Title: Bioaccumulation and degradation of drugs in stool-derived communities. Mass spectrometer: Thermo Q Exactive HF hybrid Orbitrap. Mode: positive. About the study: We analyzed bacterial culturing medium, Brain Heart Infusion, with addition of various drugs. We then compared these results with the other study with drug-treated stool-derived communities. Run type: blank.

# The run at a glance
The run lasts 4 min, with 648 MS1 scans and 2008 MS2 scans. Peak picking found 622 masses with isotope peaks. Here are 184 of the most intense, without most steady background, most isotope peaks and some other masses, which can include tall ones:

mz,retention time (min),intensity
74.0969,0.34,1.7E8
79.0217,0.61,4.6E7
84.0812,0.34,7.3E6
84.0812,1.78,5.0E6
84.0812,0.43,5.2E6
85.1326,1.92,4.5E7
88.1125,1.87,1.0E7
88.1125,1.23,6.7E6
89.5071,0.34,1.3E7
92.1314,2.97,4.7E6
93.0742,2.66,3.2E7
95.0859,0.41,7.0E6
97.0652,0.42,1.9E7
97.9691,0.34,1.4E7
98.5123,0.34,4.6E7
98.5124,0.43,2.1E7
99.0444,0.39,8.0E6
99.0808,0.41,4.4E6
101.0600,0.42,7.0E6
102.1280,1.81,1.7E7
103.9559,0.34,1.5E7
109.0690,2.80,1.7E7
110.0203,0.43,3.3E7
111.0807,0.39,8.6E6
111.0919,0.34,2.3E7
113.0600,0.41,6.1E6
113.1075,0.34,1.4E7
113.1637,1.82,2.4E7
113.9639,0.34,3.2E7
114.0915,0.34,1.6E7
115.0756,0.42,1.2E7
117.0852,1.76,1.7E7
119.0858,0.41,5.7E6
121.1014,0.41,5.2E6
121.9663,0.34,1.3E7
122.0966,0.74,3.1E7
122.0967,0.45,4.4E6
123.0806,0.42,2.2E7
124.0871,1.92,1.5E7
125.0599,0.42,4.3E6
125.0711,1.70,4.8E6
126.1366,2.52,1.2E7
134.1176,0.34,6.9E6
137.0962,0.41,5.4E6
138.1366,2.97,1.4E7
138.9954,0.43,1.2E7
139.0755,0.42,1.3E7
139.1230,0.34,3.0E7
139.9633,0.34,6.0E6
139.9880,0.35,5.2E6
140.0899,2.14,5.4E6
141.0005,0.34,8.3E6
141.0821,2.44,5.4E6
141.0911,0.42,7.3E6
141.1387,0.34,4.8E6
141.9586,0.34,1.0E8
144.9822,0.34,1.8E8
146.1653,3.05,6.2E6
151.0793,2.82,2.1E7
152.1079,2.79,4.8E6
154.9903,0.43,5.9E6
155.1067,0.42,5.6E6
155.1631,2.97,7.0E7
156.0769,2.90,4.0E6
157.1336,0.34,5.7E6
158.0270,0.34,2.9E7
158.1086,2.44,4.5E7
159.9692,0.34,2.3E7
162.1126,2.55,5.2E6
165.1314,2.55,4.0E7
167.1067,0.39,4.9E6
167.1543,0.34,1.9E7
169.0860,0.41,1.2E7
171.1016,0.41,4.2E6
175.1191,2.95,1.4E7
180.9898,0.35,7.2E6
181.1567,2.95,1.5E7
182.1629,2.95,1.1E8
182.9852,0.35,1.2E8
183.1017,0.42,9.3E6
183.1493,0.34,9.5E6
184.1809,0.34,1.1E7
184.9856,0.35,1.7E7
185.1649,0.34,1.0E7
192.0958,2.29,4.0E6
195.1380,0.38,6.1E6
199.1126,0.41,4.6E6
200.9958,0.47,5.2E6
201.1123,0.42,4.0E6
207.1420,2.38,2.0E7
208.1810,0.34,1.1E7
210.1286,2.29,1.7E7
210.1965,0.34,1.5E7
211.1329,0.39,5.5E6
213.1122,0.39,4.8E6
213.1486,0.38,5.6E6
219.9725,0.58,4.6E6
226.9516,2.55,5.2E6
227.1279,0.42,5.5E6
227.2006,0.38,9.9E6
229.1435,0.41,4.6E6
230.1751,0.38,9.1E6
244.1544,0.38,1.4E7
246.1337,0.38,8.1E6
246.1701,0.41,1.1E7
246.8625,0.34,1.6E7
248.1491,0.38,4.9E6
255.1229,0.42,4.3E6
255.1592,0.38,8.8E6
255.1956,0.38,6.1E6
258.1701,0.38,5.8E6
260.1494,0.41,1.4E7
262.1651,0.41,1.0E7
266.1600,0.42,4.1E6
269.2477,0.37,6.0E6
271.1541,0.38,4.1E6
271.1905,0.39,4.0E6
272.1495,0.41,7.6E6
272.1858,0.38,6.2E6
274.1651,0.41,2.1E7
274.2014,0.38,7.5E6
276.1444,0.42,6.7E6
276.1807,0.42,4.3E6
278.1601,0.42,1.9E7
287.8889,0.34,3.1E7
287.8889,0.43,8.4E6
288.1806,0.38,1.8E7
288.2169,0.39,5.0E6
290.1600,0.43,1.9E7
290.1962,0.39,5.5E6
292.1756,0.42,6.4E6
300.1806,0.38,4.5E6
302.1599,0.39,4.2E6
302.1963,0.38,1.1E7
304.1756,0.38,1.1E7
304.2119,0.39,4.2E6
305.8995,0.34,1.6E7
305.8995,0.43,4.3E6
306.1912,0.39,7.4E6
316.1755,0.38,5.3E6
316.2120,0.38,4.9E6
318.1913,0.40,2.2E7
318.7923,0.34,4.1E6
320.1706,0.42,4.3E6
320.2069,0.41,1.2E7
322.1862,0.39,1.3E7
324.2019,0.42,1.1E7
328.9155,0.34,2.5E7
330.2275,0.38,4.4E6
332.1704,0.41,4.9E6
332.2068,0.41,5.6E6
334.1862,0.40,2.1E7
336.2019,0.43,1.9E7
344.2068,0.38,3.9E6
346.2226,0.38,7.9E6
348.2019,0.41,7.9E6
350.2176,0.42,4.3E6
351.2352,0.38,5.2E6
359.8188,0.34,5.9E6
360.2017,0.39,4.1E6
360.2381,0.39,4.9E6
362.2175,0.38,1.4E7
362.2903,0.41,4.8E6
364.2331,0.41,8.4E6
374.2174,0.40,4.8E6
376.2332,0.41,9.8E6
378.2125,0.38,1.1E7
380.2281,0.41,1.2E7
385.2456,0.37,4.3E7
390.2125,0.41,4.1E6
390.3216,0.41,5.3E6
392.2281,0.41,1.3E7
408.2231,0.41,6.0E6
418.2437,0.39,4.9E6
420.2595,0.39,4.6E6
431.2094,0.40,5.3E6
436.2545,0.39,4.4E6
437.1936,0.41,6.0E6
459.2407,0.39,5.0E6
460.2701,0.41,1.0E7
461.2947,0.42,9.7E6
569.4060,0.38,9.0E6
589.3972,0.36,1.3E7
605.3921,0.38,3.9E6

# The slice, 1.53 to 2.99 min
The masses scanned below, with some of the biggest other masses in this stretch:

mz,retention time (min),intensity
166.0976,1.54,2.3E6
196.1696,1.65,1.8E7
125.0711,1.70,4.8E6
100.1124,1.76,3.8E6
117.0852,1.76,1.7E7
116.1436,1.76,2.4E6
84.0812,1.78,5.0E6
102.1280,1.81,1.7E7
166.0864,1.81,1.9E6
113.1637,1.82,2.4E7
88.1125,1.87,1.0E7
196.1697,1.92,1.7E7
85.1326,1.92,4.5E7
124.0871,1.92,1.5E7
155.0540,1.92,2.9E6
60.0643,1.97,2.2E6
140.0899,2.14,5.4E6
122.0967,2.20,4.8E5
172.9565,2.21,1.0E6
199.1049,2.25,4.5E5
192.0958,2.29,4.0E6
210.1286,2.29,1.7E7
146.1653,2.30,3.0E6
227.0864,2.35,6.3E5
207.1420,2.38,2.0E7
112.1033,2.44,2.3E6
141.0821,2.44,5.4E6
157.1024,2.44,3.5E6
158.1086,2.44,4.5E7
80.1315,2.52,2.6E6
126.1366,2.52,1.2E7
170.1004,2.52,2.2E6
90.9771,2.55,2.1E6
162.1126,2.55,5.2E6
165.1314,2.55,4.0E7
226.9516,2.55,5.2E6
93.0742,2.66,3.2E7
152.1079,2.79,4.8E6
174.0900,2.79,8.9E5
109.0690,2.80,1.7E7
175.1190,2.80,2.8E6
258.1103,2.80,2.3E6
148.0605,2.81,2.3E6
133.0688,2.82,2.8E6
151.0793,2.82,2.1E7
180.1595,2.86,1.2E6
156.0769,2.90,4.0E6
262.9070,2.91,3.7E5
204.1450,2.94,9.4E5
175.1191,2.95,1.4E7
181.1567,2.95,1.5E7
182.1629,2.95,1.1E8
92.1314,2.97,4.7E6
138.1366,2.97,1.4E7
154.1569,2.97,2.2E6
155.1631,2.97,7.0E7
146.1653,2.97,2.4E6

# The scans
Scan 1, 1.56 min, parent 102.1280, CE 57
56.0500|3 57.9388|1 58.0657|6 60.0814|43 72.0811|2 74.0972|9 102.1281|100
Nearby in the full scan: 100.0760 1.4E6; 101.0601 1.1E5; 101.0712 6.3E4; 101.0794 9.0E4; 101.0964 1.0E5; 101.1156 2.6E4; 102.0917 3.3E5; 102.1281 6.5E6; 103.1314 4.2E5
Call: The ion is C6H16N+. Confidence 1.00. Class: Organonitrogen compounds.
Assigned peaks: 58.0657 C3H8N+ | 60.0814 C3H10N+ | 72.0811 C4H10N+ | 74.0972 C4H12N+ | 102.1281 C6H16N+ precursor

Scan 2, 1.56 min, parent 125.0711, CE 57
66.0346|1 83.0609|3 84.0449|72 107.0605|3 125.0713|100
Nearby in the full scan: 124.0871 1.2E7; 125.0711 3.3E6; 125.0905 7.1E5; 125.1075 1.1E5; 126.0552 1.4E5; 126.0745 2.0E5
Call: The ion is C6H9N2O+. Confidence 1.00.
Assigned peaks: 83.0609 C4H7N2+ | 84.0449 C4H6NO+ | 125.0713 C6H9N2O+ precursor

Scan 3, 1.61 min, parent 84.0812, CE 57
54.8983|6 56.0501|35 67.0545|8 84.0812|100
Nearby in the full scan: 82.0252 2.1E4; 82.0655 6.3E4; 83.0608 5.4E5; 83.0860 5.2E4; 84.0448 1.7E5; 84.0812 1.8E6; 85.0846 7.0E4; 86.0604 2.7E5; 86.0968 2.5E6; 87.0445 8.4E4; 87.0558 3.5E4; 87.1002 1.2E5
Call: The ion is C5H10N+. Confidence 0.92.
Assigned peaks: 56.0501 C3H6N+ | 67.0545 C5H7+ | 84.0812 C5H10N+ precursor
Structure candidates for C5H9N [M+H]+, most likely first: Pentanenitrile, CCCCC#N, p=0.28 | something else, p=0.72

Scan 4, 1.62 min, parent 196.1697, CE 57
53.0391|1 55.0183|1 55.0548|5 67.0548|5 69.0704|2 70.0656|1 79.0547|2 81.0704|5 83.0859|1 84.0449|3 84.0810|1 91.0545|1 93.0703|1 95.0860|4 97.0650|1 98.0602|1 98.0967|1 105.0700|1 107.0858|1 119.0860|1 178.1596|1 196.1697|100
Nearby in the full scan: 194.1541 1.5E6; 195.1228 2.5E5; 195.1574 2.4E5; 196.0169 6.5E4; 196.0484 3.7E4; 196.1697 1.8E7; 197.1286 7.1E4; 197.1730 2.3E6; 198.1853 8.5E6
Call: C12H22NO+; most likely C12H21NO as [M+H]+. No structure assigned. Confidence 0.74.
Assigned peaks: 53.0391 C4H5+ | 55.0183 C3H3O+ | 55.0548 C4H7+ | 67.0548 C5H7+ | 69.0704 C5H9+ | 70.0656 C4H8N+ | 79.0547 C6H7+ | 81.0704 C6H9+ | 83.0859 C6H11+ | 84.0449 C4H6NO+ | 84.0810 C5H10N+ | 91.0545 C7H7+ | 93.0703 C7H9+ | 95.0860 C7H11+ | 97.0650 C6H9O+ | 98.0602 C5H8NO+ | 98.0967 C6H12N+ | 105.0700 C8H9+ | 107.0858 C8H11+ | 119.0860 C9H11+ | 178.1596 C12H20N+ | 196.1697 C12H22NO+ precursor
Structure candidates for C12H21NO [M+H]+, most likely first: 5-[(E)-oct-1-enyl]pyrrolidin-2-one, CCCCCCC=CC1CCC(=O)N1, p=0.16 | something else, p=0.84

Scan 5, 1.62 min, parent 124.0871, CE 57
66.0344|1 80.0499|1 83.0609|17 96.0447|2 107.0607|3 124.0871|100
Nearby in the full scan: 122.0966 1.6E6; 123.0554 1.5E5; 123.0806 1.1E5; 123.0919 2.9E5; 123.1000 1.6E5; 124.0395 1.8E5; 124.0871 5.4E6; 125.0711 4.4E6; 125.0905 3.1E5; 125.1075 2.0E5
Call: The ion is C6H10N3+. Confidence 0.99.
Assigned peaks: 66.0344 C4H4N+ | 80.0499 C5H6N+ | 83.0609 C4H7N2+ | 107.0607 C6H7N2+ | 124.0871 C6H10N3+ precursor

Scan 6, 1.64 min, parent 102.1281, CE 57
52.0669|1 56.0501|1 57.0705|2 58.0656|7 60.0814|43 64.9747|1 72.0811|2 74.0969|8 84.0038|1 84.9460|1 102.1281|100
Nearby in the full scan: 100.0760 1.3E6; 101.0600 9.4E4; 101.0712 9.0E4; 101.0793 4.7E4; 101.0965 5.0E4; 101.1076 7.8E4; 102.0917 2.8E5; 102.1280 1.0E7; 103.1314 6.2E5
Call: The ion is C6H16N+. Confidence 1.00. Class: Organonitrogen compounds.
Assigned peaks: 58.0656 C3H8N+ | 60.0814 C3H10N+ | 72.0811 C4H10N+ | 74.0969 C4H12N+ | 102.1281 C6H16N+ precursor

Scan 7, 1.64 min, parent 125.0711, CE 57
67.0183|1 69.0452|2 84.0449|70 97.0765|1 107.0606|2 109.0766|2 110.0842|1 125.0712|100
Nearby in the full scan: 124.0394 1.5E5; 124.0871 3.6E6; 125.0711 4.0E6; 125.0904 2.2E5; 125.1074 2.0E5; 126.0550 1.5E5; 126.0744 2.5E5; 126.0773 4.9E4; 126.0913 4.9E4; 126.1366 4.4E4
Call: The ion is C6H9N2O+. Confidence 1.00.
Assigned peaks: 84.0449 C4H6NO+ | 125.0712 C6H9N2O+ precursor

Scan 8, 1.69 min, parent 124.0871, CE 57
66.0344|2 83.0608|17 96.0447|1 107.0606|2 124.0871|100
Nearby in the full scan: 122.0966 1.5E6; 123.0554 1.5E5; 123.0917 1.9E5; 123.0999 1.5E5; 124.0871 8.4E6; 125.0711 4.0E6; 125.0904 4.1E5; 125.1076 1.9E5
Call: The ion is C6H10N3+. Confidence 1.00.
Assigned peaks: 66.0344 C4H4N+ | 83.0608 C4H7N2+ | 107.0606 C6H7N2+ | 124.0871 C6H10N3+ precursor

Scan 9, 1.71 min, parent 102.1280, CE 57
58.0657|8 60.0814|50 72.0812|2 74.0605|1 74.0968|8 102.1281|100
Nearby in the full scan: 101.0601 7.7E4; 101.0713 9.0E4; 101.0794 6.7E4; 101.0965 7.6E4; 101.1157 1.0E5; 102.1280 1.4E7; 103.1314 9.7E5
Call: The ion is C6H16N+. Confidence 1.00. Class: Organonitrogen compounds.
Assigned peaks: 58.0657 C3H8N+ | 60.0814 C3H10N+ | 72.0812 C4H10N+ | 74.0968 C4H12N+ | 102.1281 C6H16N+ precursor

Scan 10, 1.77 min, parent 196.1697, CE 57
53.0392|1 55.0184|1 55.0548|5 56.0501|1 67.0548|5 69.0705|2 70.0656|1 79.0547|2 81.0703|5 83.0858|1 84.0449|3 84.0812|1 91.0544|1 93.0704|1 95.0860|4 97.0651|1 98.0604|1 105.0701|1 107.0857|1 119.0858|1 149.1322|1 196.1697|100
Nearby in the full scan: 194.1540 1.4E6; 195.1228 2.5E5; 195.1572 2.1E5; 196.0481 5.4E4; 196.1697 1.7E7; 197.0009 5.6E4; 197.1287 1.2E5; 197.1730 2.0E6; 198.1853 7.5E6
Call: C12H22NO+; most likely C12H21NO as [M+H]+. No structure assigned. Confidence 0.74.
Assigned peaks: 53.0392 C4H5+ | 55.0184 C3H3O+ | 55.0548 C4H7+ | 56.0501 C3H6N+ | 67.0548 C5H7+ | 69.0705 C5H9+ | 70.0656 C4H8N+ | 79.0547 C6H7+ | 81.0703 C6H9+ | 83.0858 C6H11+ | 84.0449 C4H6NO+ | 84.0812 C5H10N+ | 91.0544 C7H7+ | 93.0704 C7H9+ | 95.0860 C7H11+ | 97.0651 C6H9O+ | 98.0604 C5H8NO+ | 105.0701 C8H9+ | 107.0857 C8H11+ | 119.0858 C9H11+ | 149.1322 C11H17+ | 196.1697 C12H22NO+ precursor
Structure candidates for C12H21NO [M+H]+, most likely first: 5-[(E)-oct-1-enyl]pyrrolidin-2-one, CCCCCCC=CC1CCC(=O)N1, p=0.16 | something else, p=0.84

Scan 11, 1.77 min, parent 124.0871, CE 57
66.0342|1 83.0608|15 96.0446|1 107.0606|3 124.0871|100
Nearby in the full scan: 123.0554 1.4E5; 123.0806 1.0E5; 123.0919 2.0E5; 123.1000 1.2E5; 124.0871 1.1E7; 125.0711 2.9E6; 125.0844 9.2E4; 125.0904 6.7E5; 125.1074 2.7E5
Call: The ion is C6H10N3+. Confidence 1.00.
Assigned peaks: 66.0342 C4H4N+ | 83.0608 C4H7N2+ | 107.0606 C6H7N2+ | 124.0871 C6H10N3+ precursor

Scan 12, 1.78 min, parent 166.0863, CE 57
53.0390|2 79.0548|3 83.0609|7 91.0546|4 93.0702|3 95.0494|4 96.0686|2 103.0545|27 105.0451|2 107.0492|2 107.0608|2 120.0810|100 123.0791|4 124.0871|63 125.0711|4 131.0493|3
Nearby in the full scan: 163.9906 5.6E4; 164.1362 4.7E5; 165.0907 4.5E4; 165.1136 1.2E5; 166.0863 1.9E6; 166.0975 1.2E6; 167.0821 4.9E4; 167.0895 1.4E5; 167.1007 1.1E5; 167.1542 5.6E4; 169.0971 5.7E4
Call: C9H11NO2, seen as [M+H]+; assigned to Phenylalanine, NC(Cc1ccccc1)C(=O)O. Confidence 0.93. Class: Carboxylic acids and derivatives.
Assigned peaks: 95.0494 C6H7O+ | 103.0545 C8H7+ | 120.0810 C8H10N+ phenylalanine immonium
Structure candidates for C9H11NO2 [M+H]+, most likely first: Phenylalanine, NC(Cc1ccccc1)C(=O)O, p=0.93 | something else, p=0.07

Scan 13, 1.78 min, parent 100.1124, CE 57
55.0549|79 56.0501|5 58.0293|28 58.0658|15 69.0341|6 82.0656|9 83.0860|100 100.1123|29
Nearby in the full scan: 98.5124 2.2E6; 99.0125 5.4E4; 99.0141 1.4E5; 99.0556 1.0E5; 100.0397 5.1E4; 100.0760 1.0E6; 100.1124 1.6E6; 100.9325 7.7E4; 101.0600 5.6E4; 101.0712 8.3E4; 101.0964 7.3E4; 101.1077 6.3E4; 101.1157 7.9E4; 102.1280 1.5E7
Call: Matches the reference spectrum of Cyclohexylamine. Formula C6H13N, ion [M+H]+, structure NC1CCCCC1. Belongs to Organic nitrogen compounds > Organonitrogen compounds.
Assigned peaks: 55.0549 C4H7+ | 83.0860 C6H11+ | 100.1123 C6H14N+ precursor

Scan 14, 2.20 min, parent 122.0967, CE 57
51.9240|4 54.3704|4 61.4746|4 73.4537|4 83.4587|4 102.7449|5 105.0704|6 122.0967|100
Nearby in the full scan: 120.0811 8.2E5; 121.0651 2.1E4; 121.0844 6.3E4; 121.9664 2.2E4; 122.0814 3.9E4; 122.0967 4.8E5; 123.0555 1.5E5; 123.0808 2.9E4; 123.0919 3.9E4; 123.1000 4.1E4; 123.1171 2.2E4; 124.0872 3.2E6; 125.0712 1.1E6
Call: The ion is C8H12N+. A better scan would help confirm this.

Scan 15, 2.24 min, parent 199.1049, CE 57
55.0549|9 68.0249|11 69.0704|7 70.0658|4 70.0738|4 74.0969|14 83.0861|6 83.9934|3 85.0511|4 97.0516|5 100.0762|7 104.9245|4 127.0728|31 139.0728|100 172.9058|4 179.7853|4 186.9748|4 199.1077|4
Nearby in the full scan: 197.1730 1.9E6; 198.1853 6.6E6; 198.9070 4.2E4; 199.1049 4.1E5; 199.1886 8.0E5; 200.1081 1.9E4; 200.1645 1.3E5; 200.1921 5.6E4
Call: Best ion formula, uncertain: C5H11N8O+. Confidence 0.64. The spectrum may be mixed.
Structure candidates for C5H10N8O [M+H]+, most likely first: NC(=O)NCNc1nc(N)nc(N)n1 (in silico), p=0.16 | something else, p=0.84

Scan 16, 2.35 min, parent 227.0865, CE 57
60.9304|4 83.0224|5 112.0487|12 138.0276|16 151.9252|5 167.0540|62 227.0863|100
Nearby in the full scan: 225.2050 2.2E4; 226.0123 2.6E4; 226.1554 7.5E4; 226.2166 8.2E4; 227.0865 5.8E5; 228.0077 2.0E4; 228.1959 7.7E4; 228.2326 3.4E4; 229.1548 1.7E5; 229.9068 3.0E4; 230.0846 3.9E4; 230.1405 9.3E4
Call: Reads as siloxane background ion. Confidence 0.95.

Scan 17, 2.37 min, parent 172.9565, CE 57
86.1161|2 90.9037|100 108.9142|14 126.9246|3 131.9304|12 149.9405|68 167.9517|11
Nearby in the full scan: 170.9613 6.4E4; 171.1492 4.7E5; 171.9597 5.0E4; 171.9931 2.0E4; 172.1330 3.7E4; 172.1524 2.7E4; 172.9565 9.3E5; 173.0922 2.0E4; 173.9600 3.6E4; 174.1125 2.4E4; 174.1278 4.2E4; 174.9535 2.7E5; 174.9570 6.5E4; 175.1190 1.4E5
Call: Reads as inorganic or metal-containing ion. Confidence 0.80.

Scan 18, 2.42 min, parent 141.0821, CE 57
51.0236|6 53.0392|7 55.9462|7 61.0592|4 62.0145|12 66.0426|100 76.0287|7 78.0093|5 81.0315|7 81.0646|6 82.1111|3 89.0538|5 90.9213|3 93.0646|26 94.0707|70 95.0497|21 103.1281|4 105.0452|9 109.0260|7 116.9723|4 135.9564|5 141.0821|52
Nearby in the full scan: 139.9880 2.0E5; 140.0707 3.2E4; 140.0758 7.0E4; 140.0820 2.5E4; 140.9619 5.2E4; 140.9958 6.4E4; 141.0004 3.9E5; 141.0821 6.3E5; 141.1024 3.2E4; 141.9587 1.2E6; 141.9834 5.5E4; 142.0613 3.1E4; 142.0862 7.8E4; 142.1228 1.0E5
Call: Unassigned.

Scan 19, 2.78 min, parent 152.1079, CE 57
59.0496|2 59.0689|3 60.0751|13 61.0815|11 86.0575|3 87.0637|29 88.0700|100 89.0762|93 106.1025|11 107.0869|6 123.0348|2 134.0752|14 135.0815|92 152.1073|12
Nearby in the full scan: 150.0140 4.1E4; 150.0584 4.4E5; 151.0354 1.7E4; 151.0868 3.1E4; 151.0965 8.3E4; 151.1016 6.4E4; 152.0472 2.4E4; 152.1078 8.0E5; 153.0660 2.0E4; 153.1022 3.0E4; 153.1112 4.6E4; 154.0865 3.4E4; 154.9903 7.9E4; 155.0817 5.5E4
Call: Losses from the precursor: NH3 to 135.0815, CH2O2 to 106.1025.

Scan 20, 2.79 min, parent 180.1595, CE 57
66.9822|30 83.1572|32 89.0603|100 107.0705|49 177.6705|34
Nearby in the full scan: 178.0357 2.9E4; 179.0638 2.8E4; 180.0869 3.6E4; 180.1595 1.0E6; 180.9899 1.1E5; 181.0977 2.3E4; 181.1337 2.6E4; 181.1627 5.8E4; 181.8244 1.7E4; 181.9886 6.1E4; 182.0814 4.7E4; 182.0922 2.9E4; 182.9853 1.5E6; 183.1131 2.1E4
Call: Best ion formula, uncertain: C8H22NO3+. Confidence 0.86.
Assigned peaks: 89.0603 C4H9O2+ | 107.0705 C4H11O3+

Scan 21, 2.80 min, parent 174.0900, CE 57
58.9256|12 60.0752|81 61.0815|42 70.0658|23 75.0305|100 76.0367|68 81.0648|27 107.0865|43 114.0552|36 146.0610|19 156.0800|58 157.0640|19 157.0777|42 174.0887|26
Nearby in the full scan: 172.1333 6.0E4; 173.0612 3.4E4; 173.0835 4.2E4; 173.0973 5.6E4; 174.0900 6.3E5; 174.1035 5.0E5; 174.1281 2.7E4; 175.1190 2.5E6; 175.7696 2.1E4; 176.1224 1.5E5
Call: Losses from the precursor: NH3 to 157.0640, H2O to 156.0800. Low-mass fragments fit 70.0658 C4H8N+. Often a marker: 70.0658 (proline immonium); isomers are possible.

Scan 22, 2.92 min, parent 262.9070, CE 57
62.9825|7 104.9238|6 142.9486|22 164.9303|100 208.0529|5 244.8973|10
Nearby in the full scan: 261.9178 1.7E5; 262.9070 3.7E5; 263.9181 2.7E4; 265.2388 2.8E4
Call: Reads as inorganic or metal-containing ion. Confidence 0.80.

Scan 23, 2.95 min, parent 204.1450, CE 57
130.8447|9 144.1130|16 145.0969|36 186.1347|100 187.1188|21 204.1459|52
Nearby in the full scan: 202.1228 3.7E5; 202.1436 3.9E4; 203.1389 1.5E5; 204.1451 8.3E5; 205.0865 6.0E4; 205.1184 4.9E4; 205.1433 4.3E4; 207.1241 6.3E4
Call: Losses from the precursor: NH3 to 187.1188, H2O to 186.1347.

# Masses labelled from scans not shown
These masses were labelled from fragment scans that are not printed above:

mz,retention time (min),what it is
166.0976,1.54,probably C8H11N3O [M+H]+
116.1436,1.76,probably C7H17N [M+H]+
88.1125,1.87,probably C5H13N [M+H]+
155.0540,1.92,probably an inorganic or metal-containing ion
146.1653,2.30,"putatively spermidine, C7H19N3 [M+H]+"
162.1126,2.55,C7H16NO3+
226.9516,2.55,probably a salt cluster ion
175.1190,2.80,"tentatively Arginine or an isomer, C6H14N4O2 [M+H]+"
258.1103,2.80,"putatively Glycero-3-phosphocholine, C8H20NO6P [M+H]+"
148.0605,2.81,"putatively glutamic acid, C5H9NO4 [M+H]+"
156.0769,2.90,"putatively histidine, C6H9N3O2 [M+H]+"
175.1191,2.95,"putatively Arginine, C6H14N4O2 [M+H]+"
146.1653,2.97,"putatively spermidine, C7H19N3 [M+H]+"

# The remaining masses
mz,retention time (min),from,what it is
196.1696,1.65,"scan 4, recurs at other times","probably C12H21NO [M+H]+ (perhaps background, or a peak's tail)"
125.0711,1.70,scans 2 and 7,C6H9N2O+
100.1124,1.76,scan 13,"putatively Cyclohexylamine, C6H13N [M+H]+, usually a lab contaminant"
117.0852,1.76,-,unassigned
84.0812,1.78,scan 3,C5H10N+
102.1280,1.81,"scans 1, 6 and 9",C6H16N+
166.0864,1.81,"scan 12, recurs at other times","Phenylalanine, C9H11NO2 [M+H]+ (perhaps background, or a peak's tail)"
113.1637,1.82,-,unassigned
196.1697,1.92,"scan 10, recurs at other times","probably C12H21NO [M+H]+ (perhaps background, or a peak's tail)"
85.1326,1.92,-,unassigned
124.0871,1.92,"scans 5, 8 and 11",C6H10N3+
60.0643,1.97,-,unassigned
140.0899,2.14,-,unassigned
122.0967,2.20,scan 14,probably C8H12N+
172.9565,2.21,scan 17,probably an inorganic or metal-containing ion
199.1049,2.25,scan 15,tentatively C5H11N8O+ (the spectrum may be mixed)
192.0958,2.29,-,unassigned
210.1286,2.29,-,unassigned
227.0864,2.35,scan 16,probably a siloxane background ion
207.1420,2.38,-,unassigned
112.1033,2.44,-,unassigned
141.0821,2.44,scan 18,unassigned
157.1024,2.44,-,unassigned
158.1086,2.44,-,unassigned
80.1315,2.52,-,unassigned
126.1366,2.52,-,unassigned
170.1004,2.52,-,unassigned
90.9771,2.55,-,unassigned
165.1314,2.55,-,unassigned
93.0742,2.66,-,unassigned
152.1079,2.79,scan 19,unassigned
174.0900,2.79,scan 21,unassigned
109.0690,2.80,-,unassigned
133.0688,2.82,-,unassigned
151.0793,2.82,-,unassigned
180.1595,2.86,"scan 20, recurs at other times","tentatively C8H22NO3+ (perhaps background, or a peak's tail)"
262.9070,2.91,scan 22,probably an inorganic or metal-containing ion
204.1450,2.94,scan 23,unassigned
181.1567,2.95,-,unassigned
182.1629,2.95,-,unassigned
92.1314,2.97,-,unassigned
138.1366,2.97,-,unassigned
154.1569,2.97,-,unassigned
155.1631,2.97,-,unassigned